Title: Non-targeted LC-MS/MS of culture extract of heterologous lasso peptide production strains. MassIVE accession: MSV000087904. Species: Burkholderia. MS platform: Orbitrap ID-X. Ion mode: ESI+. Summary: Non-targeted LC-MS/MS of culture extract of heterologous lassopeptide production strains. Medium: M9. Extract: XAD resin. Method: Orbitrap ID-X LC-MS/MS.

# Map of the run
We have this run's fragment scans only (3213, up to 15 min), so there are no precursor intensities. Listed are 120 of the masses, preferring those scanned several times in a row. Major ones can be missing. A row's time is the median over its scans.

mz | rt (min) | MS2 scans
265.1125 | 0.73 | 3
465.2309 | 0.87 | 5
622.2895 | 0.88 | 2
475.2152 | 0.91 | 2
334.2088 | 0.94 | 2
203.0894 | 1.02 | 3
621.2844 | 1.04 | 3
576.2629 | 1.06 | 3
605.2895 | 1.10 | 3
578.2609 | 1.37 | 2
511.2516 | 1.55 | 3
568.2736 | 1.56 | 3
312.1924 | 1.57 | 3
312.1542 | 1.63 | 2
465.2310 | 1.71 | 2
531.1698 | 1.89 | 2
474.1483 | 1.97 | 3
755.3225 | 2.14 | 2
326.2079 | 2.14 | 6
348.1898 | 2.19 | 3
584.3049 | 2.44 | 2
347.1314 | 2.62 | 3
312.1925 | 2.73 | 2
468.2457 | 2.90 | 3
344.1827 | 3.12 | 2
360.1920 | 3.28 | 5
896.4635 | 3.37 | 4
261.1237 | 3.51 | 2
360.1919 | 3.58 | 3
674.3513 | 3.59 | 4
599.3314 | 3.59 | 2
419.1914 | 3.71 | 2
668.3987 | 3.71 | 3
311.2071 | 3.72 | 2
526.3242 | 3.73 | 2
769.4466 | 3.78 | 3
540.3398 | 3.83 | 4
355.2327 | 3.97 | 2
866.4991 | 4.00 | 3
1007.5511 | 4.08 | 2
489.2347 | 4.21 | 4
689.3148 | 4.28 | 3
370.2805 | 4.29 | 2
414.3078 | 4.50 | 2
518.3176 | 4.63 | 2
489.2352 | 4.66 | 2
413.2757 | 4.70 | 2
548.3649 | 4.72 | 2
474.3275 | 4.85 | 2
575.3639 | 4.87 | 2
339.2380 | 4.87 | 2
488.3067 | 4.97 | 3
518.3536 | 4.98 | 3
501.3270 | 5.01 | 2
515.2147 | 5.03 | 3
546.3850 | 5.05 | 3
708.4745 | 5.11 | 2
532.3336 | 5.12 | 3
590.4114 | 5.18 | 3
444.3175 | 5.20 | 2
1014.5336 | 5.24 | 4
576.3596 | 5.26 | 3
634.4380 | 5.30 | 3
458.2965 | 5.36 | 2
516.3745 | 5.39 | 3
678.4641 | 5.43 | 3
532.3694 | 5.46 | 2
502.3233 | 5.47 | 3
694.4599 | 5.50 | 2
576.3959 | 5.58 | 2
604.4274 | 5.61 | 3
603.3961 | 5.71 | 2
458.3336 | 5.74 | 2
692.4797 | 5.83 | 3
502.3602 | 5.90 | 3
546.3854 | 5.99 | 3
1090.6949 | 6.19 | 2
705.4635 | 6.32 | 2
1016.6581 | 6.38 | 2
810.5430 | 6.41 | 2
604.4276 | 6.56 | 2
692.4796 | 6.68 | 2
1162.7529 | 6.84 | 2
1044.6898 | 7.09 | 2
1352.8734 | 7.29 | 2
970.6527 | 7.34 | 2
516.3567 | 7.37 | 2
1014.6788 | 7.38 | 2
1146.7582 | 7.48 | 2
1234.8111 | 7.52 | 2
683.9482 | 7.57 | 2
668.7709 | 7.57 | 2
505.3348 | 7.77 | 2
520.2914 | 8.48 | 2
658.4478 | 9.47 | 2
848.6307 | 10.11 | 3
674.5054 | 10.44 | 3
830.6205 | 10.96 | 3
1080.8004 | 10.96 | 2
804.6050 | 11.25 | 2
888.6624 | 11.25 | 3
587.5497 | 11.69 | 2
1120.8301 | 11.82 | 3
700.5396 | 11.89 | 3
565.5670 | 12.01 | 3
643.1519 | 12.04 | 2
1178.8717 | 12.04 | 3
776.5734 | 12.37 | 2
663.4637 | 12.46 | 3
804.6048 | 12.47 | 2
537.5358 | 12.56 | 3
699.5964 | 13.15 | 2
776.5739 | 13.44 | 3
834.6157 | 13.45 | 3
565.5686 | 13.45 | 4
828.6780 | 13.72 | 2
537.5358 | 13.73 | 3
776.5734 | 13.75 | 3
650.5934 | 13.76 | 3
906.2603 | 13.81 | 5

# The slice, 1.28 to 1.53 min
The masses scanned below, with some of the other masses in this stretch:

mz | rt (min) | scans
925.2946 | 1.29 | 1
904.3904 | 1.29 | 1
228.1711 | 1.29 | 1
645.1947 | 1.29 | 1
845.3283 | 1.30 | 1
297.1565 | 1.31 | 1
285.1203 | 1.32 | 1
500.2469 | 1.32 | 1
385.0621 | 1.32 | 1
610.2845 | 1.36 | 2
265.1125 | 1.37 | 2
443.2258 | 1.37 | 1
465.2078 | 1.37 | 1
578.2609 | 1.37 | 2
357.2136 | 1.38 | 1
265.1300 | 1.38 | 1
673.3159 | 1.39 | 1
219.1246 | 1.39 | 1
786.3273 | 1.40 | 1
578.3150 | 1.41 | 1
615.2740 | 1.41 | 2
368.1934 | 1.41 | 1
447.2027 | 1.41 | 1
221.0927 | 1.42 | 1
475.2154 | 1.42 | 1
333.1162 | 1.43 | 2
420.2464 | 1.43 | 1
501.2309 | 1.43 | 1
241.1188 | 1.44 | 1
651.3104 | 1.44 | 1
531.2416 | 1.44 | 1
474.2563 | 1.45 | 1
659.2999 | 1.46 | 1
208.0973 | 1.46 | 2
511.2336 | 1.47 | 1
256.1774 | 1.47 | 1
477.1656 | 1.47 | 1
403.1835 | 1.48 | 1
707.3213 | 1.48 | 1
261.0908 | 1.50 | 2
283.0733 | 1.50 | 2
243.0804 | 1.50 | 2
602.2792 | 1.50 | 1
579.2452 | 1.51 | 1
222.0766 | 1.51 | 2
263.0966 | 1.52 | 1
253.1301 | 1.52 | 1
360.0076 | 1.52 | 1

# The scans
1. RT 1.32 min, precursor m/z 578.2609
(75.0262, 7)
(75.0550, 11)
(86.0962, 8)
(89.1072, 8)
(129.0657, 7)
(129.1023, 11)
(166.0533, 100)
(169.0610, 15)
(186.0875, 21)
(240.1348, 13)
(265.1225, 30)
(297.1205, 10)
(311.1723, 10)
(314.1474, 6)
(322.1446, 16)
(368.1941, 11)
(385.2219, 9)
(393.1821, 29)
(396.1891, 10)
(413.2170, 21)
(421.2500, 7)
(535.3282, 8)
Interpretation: Fragments with one fitting formula: 169.0610 C7H9N2O3+, 129.1023 C6H13N2O+, 129.0657 C5H9N2O2+, 89.1072 C4H13N2+, 86.0962 C5H12N+, 75.0550 C2H7N2O+.

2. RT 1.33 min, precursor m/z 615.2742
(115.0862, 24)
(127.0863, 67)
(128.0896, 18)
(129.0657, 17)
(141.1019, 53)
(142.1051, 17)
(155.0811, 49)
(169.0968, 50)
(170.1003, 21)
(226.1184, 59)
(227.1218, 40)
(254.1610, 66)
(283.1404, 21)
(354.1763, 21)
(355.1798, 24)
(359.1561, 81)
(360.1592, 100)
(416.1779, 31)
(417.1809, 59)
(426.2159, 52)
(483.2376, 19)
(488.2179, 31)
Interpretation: Ion formula probably C24H39N8O11+.
Ranked candidates for C24H38N8O11 [M+H]+: CC(NC(=O)CNC(=O)C(CC(=O)O)NC(=O)C(C)NC(=O)CNC(=O)C(C)NC(=O)C1CCCN1C(=O)CN)C(=O)O: 0.06 | NC(=O)CCC(N)C(=O)NC(CCC(N)=O)C(=O)N1CCCC1C(=O)NC(CCC(N)=O)C(=O)NC(CC(=O)O)C(=O)O: 0.05 | something else: 0.89
Annotated peaks: 115.0862 C5H11N2O+ | 127.0863 C6H11N2O+ | 129.0657 C5H9N2O2+ | 141.1019 C7H13N2O+ | 155.0811 C7H11N2O2+ | 169.0968 C8H13N2O2+ | 226.1184 C10H16N3O3+ | 254.1610 C11H20N5O2+ | 283.1404 C12H19N4O4+ | 359.1561 C14H23N4O7+ | 416.1779 C16H26N5O8+

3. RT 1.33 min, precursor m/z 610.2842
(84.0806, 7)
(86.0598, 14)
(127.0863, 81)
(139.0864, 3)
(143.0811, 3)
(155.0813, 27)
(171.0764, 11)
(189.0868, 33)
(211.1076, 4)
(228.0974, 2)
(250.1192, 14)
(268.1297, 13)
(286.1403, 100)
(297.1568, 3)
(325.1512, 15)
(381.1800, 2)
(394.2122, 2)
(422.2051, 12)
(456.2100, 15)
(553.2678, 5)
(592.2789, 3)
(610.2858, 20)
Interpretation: Tentatively NCC(=O)N1CCCC1C(=O)N1CC(O)CC1C(=O)NCC(=O)N1CCCC1C(=O)N1CC(O)CC1C(=O)NCC(=O)O or a related isomer (C26H39N7O10, [M+H]+).
Annotated peaks: 84.0806 C5H10N+ | 86.0598 C4H8NO+ | 127.0863 C6H11N2O+ | 155.0813 C7H11N2O2+ | 171.0764 C7H11N2O3+ | 189.0868 C7H13N2O4+ | 250.1192 C12H16N3O3+ | 325.1512 C14H21N4O5+ | 422.2051 C21H30N2O7+• | 456.2100 C19H30N5O8+ | 610.2858 precursor

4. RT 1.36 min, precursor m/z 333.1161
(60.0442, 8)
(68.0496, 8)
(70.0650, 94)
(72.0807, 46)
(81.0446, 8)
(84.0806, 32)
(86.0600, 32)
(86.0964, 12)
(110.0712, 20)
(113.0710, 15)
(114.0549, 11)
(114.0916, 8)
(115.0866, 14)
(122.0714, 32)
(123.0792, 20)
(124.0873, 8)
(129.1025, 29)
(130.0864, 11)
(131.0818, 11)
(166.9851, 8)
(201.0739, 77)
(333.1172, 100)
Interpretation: Ion formula probably C13H18N4NaO5+. Another ion of the same compound would help confirm this.
Annotated peaks: 60.0442 C2H6NO+ | 68.0496 C4H6N+ | 70.0650 C4H8N+ | 72.0807 C4H10N+ | 81.0446 C4H5N2+ | 84.0806 C5H10N+ | 86.0600 C4H8NO+ | 86.0964 C5H12N+ | 110.0712 C5H8N3+ | 113.0710 C5H9N2O+ | 114.0549 C5H8NO2+ | 114.0916 C6H12NO+ | 115.0866 C5H11N2O+ | 122.0714 C6H8N3+ | 123.0792 C6H9N3+• | 124.0873 C6H10N3+ | 129.1025 C6H13N2O+ | 130.0864 C6H12NO2+ | 131.0818 C5H11N2O2+ | 333.1172 precursor

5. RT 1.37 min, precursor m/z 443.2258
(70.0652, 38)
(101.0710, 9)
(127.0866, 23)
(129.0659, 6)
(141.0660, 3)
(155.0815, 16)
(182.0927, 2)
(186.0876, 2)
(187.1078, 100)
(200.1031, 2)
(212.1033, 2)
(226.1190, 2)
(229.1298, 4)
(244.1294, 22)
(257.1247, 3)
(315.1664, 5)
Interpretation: Likely formula C18H30N6O7 ([M+H]+, ion C18H31N6O7+). Likely class: Polypeptides.
Ranked candidates for C18H30N6O7 [M+H]+: CC(N)C(=O)NCC(=O)NC(C)C(=O)NCC(=O)N1CCCC1C(=O)NC(C)C(=O)O (in silico): 0.06 | CC(NC(=O)C1CCCN1C(=O)CNC(=O)C(C)NC(=O)C(C)NC(=O)CN)C(=O)O (in silico): 0.05 | something else: 0.89
Annotated peaks: 70.0652 C4H8N+ | 101.0710 C4H9N2O+ | 127.0866 C6H11N2O+ | 129.0659 C5H9N2O2+ | 155.0815 C7H11N2O2+ | 187.1078 C8H15N2O3+ | 244.1294 C10H18N3O4+ | 315.1664 C13H23N4O5+

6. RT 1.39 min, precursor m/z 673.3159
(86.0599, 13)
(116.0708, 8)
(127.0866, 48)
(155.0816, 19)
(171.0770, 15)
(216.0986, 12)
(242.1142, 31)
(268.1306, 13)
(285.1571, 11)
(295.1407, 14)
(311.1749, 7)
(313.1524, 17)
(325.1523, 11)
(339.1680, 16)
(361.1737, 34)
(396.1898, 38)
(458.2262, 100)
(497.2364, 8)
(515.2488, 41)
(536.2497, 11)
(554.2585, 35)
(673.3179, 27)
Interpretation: Fragments with one fitting formula: 171.0770 C7H11N2O3+, 155.0816 C7H11N2O2+, 127.0866 C6H11N2O+, 116.0708 C5H10NO2+, 86.0599 C4H8NO+. Formula candidates: C27H45N8O12+ 0.11.

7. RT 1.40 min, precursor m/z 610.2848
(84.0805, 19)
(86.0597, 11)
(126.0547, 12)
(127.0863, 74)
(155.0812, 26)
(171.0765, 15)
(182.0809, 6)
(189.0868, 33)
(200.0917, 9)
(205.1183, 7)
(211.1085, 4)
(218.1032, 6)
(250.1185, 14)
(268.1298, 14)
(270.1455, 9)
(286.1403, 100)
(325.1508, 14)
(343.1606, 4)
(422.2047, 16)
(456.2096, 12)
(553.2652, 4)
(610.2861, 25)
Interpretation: Tentatively NCC(=O)N1CCCC1C(=O)N1CC(O)CC1C(=O)NCC(=O)N1CCCC1C(=O)N1CC(O)CC1C(=O)NCC(=O)O or a related isomer (C26H39N7O10, [M+H]+).
Annotated peaks: 84.0805 C5H10N+ | 86.0597 C4H8NO+ | 126.0547 C6H8NO2+ | 127.0863 C6H11N2O+ | 155.0812 C7H11N2O2+ | 171.0765 C7H11N2O3+ | 182.0809 C9H12NO3+ | 189.0868 C7H13N2O4+ | 200.0917 C9H14NO4+ | 205.1183 C8H17N2O4+ | 211.1085 C10H15N2O3+ | 250.1185 C12H16N3O3+ | 325.1508 C14H21N4O5+ | 456.2096 C19H30N5O8+ | 610.2861 precursor

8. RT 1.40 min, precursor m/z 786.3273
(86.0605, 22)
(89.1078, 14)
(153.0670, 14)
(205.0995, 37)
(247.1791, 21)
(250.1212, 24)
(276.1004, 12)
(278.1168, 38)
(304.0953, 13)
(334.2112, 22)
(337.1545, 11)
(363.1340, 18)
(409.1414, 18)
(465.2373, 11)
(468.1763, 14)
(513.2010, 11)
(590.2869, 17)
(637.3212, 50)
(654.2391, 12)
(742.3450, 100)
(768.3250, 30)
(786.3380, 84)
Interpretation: Fragments with one fitting formula: 89.1078 C4H13N2+, 86.0605 C4H8NO+.

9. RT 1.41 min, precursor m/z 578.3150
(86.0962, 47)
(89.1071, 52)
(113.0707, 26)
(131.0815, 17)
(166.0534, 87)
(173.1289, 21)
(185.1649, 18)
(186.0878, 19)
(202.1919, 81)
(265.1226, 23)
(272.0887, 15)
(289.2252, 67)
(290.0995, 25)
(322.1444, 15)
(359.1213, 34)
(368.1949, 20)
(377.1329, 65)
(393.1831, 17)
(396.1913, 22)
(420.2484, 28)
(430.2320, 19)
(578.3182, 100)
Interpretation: Fragments with one fitting formula: 173.1289 C8H17N2O2+, 131.0815 C5H11N2O2+, 113.0707 C5H9N2O+, 89.1071 C4H13N2+, 86.0962 C5H12N+. Commonly read as 86.0962 (leucine or isoleucine immonium), though other structures fit.

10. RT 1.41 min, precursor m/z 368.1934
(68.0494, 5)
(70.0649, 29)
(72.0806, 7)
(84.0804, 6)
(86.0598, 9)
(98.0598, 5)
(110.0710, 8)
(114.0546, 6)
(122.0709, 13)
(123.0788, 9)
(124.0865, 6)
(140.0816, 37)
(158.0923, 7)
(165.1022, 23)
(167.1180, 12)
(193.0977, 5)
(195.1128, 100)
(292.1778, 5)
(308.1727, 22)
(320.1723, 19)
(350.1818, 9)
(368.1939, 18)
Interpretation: Ion formula probably C16H26N5O5+.
Annotated peaks: 68.0494 C4H6N+ | 70.0649 C4H8N+ | 72.0806 C4H10N+ | 84.0804 C5H10N+ | 86.0598 C4H8NO+ | 98.0598 C5H8NO+ | 110.0710 C5H8N3+ | 114.0546 C5H8NO2+ | 122.0709 C6H8N3+ | 124.0865 C6H10N3+ | 140.0816 C6H10N3O+ | 158.0923 C6H12N3O2+ | 165.1022 C9H13N2O+ | 167.1180 C9H15N2O+ | 193.0977 C10H13N2O2+ | 195.1128 C10H15N2O2+ | 308.1727 C14H22N5O3+ (C2H4O2 lost) | 320.1723 C15H22N5O3+ (CH4O2 lost) | 350.1818 C16H24N5O4+ (H2O lost) | 368.1939 precursor

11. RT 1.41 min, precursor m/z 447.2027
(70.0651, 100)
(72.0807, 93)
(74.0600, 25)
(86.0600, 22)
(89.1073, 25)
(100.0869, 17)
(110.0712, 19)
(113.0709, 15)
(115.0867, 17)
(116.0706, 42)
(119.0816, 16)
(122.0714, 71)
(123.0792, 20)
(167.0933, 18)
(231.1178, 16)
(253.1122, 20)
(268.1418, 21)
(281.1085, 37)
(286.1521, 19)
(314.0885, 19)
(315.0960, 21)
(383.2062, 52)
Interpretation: Ion formula probably C17H31N6O6S+.
Annotated peaks: 70.0651 C4H8N+ | 72.0807 C4H10N+ | 74.0600 C3H8NO+ | 86.0600 C4H8NO+ | 89.1073 C4H13N2+ | 100.0869 C4H10N3+ | 110.0712 C5H8N3+ | 113.0709 C5H9N2O+ | 115.0867 C5H11N2O+ | 116.0706 C5H10NO2+ | 119.0816 C4H11N2O2+ | 122.0714 C6H8N3+ | 123.0792 C6H9N3+• | 167.0933 C7H11N4O+ | 253.1122 C11H17N4OS+ | 268.1418 C13H20N2O4+• | 281.1085 C14H19NO3S+• | 286.1521 C13H22N2O5+•

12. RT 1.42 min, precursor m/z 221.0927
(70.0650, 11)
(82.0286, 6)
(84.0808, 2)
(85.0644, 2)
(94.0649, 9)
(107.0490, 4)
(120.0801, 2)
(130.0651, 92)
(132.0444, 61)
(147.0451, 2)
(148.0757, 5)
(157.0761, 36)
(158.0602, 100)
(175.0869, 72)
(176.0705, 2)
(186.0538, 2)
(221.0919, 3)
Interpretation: Tentatively Oxindolylalanine, NC(CC1C(=O)Nc2ccccc21)C(=O)O (C11H12N2O3, [M+H]+).
Ranked candidates for C11H12N2O3 [M+H]+: Oxindolylalanine, NC(CC1C(=O)Nc2ccccc21)C(=O)O: 0.53 | O=C(O)C1CC2c3ccccc3NOC2N1: 0.04 | 2-(3-amino-2-oxo-3,4-dihydro-1H-quinolin-4-yl)acetic acid, NC1C(=O)Nc2ccccc2C1CC(=O)O: 0.04 | O=C(O)C1CC2(O)c3ccccc3NC2N1: 0.03 | something else: 0.36
Annotated peaks: 70.0650 C4H8N+ | 82.0286 C4H4NO+ | 94.0649 C6H8N+ | 107.0490 C7H7O+ | 130.0651 C9H8N+ (C2H5NO3 lost) | 132.0444 C8H6NO+ (C3H7NO2 lost) | 148.0757 C9H10NO+ (C2H3NO2 lost) | 157.0761 C10H9N2+ (CH2O2 + H2O lost) | 158.0602 C10H8NO+ (CH5NO2 lost) | 175.0869 C10H11N2O+ (CH2O2 lost) | 221.0919 precursor

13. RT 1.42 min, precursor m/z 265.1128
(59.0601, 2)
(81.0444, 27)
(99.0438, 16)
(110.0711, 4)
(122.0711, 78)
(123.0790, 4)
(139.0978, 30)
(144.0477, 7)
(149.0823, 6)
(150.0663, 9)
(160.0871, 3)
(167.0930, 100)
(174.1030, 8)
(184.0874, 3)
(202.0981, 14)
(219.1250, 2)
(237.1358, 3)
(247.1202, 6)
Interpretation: The ion is C12H17N4OS+. Likely class: Diazines.
Annotated peaks: 81.0444 C4H5N2+ | 122.0711 C6H8N3+ | 139.0978 C6H11N4+ | 144.0477 C6H10NOS+ | 149.0823 C7H9N4+ | 150.0663 C7H8N3O+ | 167.0930 C7H11N4O+ (C5H6S lost) | 174.1030 C10H12N3+ (C2H5NOS lost) | 202.0981 C11H12N3O+ (CH5NS lost)

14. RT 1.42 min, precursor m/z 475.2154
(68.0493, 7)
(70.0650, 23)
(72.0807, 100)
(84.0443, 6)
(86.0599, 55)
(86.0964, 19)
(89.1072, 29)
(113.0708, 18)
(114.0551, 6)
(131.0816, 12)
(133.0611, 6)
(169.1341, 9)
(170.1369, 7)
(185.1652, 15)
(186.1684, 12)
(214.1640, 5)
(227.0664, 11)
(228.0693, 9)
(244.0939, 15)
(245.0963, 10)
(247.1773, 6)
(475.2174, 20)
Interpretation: Ion formula probably C18H31N6O9+.
Annotated peaks: 68.0493 C4H6N+ | 70.0650 C4H8N+ | 72.0807 C4H10N+ | 84.0443 C4H6NO+ | 86.0599 C4H8NO+ | 86.0964 C5H12N+ | 89.1072 C4H13N2+ | 113.0708 C5H9N2O+ | 114.0551 C5H8NO2+ | 131.0816 C5H11N2O2+ | 133.0611 C4H9N2O3+ | 169.1341 C9H17N2O+ | 185.1652 C10H21N2O+ | 227.0664 C9H11N2O5+ | 244.0939 C11H16O6+• | 247.1773 C10H23N4O3+ | 475.2174 precursor

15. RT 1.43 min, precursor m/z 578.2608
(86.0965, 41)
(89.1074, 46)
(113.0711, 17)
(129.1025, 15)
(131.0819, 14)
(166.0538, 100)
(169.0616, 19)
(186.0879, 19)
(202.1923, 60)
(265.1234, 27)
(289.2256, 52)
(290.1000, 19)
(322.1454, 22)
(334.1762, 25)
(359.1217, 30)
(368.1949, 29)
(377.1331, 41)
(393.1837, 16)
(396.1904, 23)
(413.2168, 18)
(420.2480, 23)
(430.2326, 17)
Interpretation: Fragments with one fitting formula: 131.0819 C5H11N2O2+, 129.1025 C6H13N2O+, 113.0711 C5H9N2O+, 89.1074 C4H13N2+, 86.0965 C5H12N+. Commonly read as 86.0965 (leucine or isoleucine immonium), though other structures fit.

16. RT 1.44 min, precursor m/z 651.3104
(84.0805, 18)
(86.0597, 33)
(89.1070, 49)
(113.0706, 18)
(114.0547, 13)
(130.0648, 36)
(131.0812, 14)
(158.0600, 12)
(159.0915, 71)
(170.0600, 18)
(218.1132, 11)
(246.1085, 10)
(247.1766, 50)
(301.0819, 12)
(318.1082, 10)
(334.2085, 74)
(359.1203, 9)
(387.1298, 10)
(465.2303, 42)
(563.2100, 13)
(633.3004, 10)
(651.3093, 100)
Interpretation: Ion formula probably C28H43N8O10+. Another ion of the same compound would help confirm this.
Annotated peaks: 84.0805 C5H10N+ | 86.0597 C4H8NO+ | 89.1070 C4H13N2+ | 113.0706 C5H9N2O+ | 114.0547 C5H8NO2+ | 130.0648 C9H8N+ | 131.0812 C5H11N2O2+ | 158.0600 C10H8NO+ | 159.0915 C10H11N2+ | 170.0600 C11H8NO+ | 218.1132 C8H16N3O4+ | 246.1085 C9H16N3O5+ | 247.1766 C10H23N4O3+ | 301.0819 C15H13N2O5+ | 318.1082 C15H16N3O5+ | 334.2085 C13H28N5O5+ | 465.2303 C17H33N6O9+ | 563.2100 C24H31N6O10+ (C4H12N2 lost) | 633.3004 C28H41N8O9+ (H2O lost) | 651.3093 precursor

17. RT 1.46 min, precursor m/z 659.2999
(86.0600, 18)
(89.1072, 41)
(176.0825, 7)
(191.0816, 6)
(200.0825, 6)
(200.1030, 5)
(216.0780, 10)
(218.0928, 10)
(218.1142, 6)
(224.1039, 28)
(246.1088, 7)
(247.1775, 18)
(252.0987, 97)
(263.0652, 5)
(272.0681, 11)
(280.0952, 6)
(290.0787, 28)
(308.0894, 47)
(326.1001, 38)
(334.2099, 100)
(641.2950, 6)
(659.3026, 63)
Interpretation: Fragments with one fitting formula: 89.1072 C4H13N2+, 86.0600 C4H8NO+.

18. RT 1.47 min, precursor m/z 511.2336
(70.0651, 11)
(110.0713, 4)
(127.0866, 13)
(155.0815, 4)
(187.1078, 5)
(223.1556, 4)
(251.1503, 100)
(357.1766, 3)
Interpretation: Fragments with one fitting formula: 127.0866 C6H11N2O+, 70.0651 C4H8N+.

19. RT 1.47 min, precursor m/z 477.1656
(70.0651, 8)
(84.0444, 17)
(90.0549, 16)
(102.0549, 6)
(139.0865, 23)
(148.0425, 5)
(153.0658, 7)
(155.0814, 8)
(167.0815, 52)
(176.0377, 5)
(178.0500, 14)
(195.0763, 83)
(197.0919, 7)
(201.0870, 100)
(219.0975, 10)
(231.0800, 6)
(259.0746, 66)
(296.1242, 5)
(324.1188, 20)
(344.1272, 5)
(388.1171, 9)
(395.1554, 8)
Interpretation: Likely formula C18H28N4O9S ([M+H]+, ion C18H29N4O9S+).
Ranked candidates for C18H28N4O9S [M+H]+: CC(NC(=O)C(CCC(=O)O)NC(=O)C(CCS(C)=O)NC(=O)C1CCC(=O)N1)C(=O)O (in silico): 0.10 | something else: 0.90
Annotated peaks: 70.0651 C4H8N+ | 84.0444 C4H6NO+ | 90.0549 C3H8NO2+ | 102.0549 C4H8NO2+ | 139.0865 C7H11N2O+ | 148.0425 C5H10NO2S+ | 153.0658 C7H9N2O2+ | 155.0814 C7H11N2O2+ | 167.0815 C8H11N2O2+ | 176.0377 C6H10NO3S+ | 178.0500 C9H8NO3+ | 195.0763 C9H11N2O3+ | 197.0919 C9H13N2O3+ | 201.0870 C8H13N2O4+ | 219.0975 C8H15N2O5+ | 296.1242 C13H18N3O5+ | 324.1188 C14H18N3O6+ | 344.1272 C14H22N3O5S+ | 388.1171 C15H22N3O7S+ (C3H7NO2 lost) | 395.1554 C17H23N4O7+

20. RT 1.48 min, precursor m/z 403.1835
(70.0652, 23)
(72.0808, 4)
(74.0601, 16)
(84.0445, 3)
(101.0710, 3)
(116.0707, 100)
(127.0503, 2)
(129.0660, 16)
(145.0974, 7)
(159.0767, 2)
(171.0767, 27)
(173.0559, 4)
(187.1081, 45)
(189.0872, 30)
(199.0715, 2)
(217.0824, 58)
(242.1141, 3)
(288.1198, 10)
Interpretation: Ion formula probably C16H27N4O8+. Another ion of the same compound would help confirm this.
Annotated peaks: 70.0652 C4H8N+ | 74.0601 C3H8NO+ | 116.0707 C5H10NO2+ | 129.0660 C5H9N2O2+ | 145.0974 C6H13N2O2+ | 171.0767 C7H11N2O3+ | 187.1081 C8H15N2O3+ | 189.0872 C7H13N2O4+ | 217.0824 C8H13N2O5+ | 288.1198 C11H18N3O6+

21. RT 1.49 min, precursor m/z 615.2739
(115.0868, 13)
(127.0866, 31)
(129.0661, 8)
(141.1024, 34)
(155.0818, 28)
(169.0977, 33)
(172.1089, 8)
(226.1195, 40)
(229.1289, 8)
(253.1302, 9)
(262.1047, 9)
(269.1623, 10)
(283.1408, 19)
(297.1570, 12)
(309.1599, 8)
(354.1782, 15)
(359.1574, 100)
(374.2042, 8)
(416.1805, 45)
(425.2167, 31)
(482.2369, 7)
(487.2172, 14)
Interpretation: Ion formula probably C24H39N8O11+.
Annotated peaks: 115.0868 C5H11N2O+ | 127.0866 C6H11N2O+ | 129.0661 C5H9N2O2+ | 141.1024 C7H13N2O+ | 155.0818 C7H11N2O2+ | 169.0977 C8H13N2O2+ | 172.1089 C7H14N3O2+ | 226.1195 C10H16N3O3+ | 229.1289 C9H17N4O3+ | 253.1302 C11H17N4O3+ | 262.1047 C10H12N7O2+ | 269.1623 C14H23NO4+• | 297.1570 C14H17N8+ | 309.1599 C19H21N2O2+ | 354.1782 C15H24N5O5+ | 374.2042 C15H28N5O6+ | 482.2369 C20H32N7O7+

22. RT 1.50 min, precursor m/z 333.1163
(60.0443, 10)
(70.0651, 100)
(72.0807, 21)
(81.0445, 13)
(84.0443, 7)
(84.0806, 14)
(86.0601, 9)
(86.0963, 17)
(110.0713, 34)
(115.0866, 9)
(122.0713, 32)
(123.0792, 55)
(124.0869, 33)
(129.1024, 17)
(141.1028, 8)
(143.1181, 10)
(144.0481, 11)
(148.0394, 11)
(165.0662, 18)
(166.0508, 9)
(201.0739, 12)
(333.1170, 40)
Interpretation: Precursor loses C5H8O4 to 201.0739. Fragments with one fitting formula: 143.1181 C7H15N2O+, 129.1024 C6H13N2O+, 124.0869 C6H10N3+, 122.0713 C6H8N3+, 115.0866 C5H11N2O+, 110.0713 C5H8N3+, 86.0963 C5H12N+, 86.0601 C4H8NO+, 84.0806 C5H10N+, 84.0443 C4H6NO+, 81.0445 C4H5N2+, 72.0807 C4H10N+, 70.0651 C4H8N+, 60.0443 C2H6NO+. Commonly read as 110.0713 (histidine immonium), 86.0963 (leucine or isoleucine immonium), 70.0651 (proline immonium), though other structures fit. Formula candidates: C10H17N6O7+ 0.13.

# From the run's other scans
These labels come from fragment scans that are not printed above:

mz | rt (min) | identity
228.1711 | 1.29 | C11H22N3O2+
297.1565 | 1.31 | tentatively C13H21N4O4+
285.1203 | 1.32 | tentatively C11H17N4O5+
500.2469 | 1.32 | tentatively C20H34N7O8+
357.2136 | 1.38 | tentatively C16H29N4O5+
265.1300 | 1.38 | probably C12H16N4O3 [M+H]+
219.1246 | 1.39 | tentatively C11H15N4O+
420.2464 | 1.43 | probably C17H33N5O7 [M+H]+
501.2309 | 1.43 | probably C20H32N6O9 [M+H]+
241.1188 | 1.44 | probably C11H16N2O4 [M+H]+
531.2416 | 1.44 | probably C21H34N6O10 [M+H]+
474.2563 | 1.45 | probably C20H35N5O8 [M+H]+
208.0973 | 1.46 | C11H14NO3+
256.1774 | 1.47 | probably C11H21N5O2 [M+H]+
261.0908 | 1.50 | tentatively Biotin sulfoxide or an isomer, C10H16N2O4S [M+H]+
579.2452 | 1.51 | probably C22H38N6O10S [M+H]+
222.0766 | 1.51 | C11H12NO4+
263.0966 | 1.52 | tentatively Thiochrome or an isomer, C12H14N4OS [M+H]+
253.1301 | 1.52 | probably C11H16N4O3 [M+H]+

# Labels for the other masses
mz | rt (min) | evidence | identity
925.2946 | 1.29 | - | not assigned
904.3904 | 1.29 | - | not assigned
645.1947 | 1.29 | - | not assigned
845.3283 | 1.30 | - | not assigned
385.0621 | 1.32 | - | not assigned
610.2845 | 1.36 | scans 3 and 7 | tentatively NCC(=O)N1CCCC1C(=O)N1CC(O)CC1C(=O)NCC(=O)N1CCCC1C(=O)N1CC(O)CC1C(=O)NCC(=O)O or an isomer, C26H39N7O10 [M+H]+
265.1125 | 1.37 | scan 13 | C12H17N4OS+
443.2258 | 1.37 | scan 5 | probably C18H30N6O7 [M+H]+
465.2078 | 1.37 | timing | probably [M+Na]+ of the molecule that gives 443.2258 (C18H30N6O7)
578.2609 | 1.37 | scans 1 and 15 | not assigned
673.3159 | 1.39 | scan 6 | not assigned
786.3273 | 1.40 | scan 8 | not assigned
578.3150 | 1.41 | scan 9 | not assigned
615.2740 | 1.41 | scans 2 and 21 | tentatively C24H39N8O11+
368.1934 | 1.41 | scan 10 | tentatively C16H26N5O5+
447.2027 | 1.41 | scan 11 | tentatively C17H31N6O6S+
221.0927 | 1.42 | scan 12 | tentatively Oxindolylalanine, C11H12N2O3 [M+H]+
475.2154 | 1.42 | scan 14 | tentatively C18H31N6O9+
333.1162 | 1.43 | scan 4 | tentatively C13H18N4NaO5+
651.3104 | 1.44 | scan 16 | tentatively C28H43N8O10+
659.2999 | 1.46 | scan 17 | not assigned
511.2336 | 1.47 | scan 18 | not assigned
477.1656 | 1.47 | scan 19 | probably C18H28N4O9S [M+H]+
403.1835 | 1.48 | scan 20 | tentatively C16H27N4O8+
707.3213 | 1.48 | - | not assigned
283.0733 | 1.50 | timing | probably [M+Na]+ of the molecule that gives 261.0908 (tentatively Biotin sulfoxide or an isomer)
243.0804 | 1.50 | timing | probably [M+H-H2O]+ of the molecule that gives 261.0908 (tentatively Biotin sulfoxide or an isomer)
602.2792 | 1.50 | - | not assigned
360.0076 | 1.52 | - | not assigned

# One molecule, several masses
- At 1.37 min, 2 masses probably come from one molecule, C18H30N6O7: 443.2258 [M+H]+ and 465.2078 [M+Na]+.
- At 1.50 min, 3 masses probably come from one molecule, tentatively Biotin sulfoxide or an isomer (C10H16N2O4S): 261.0908 [M+H]+, 283.0733 [M+Na]+ and 243.0804 [M+H-H2O]+.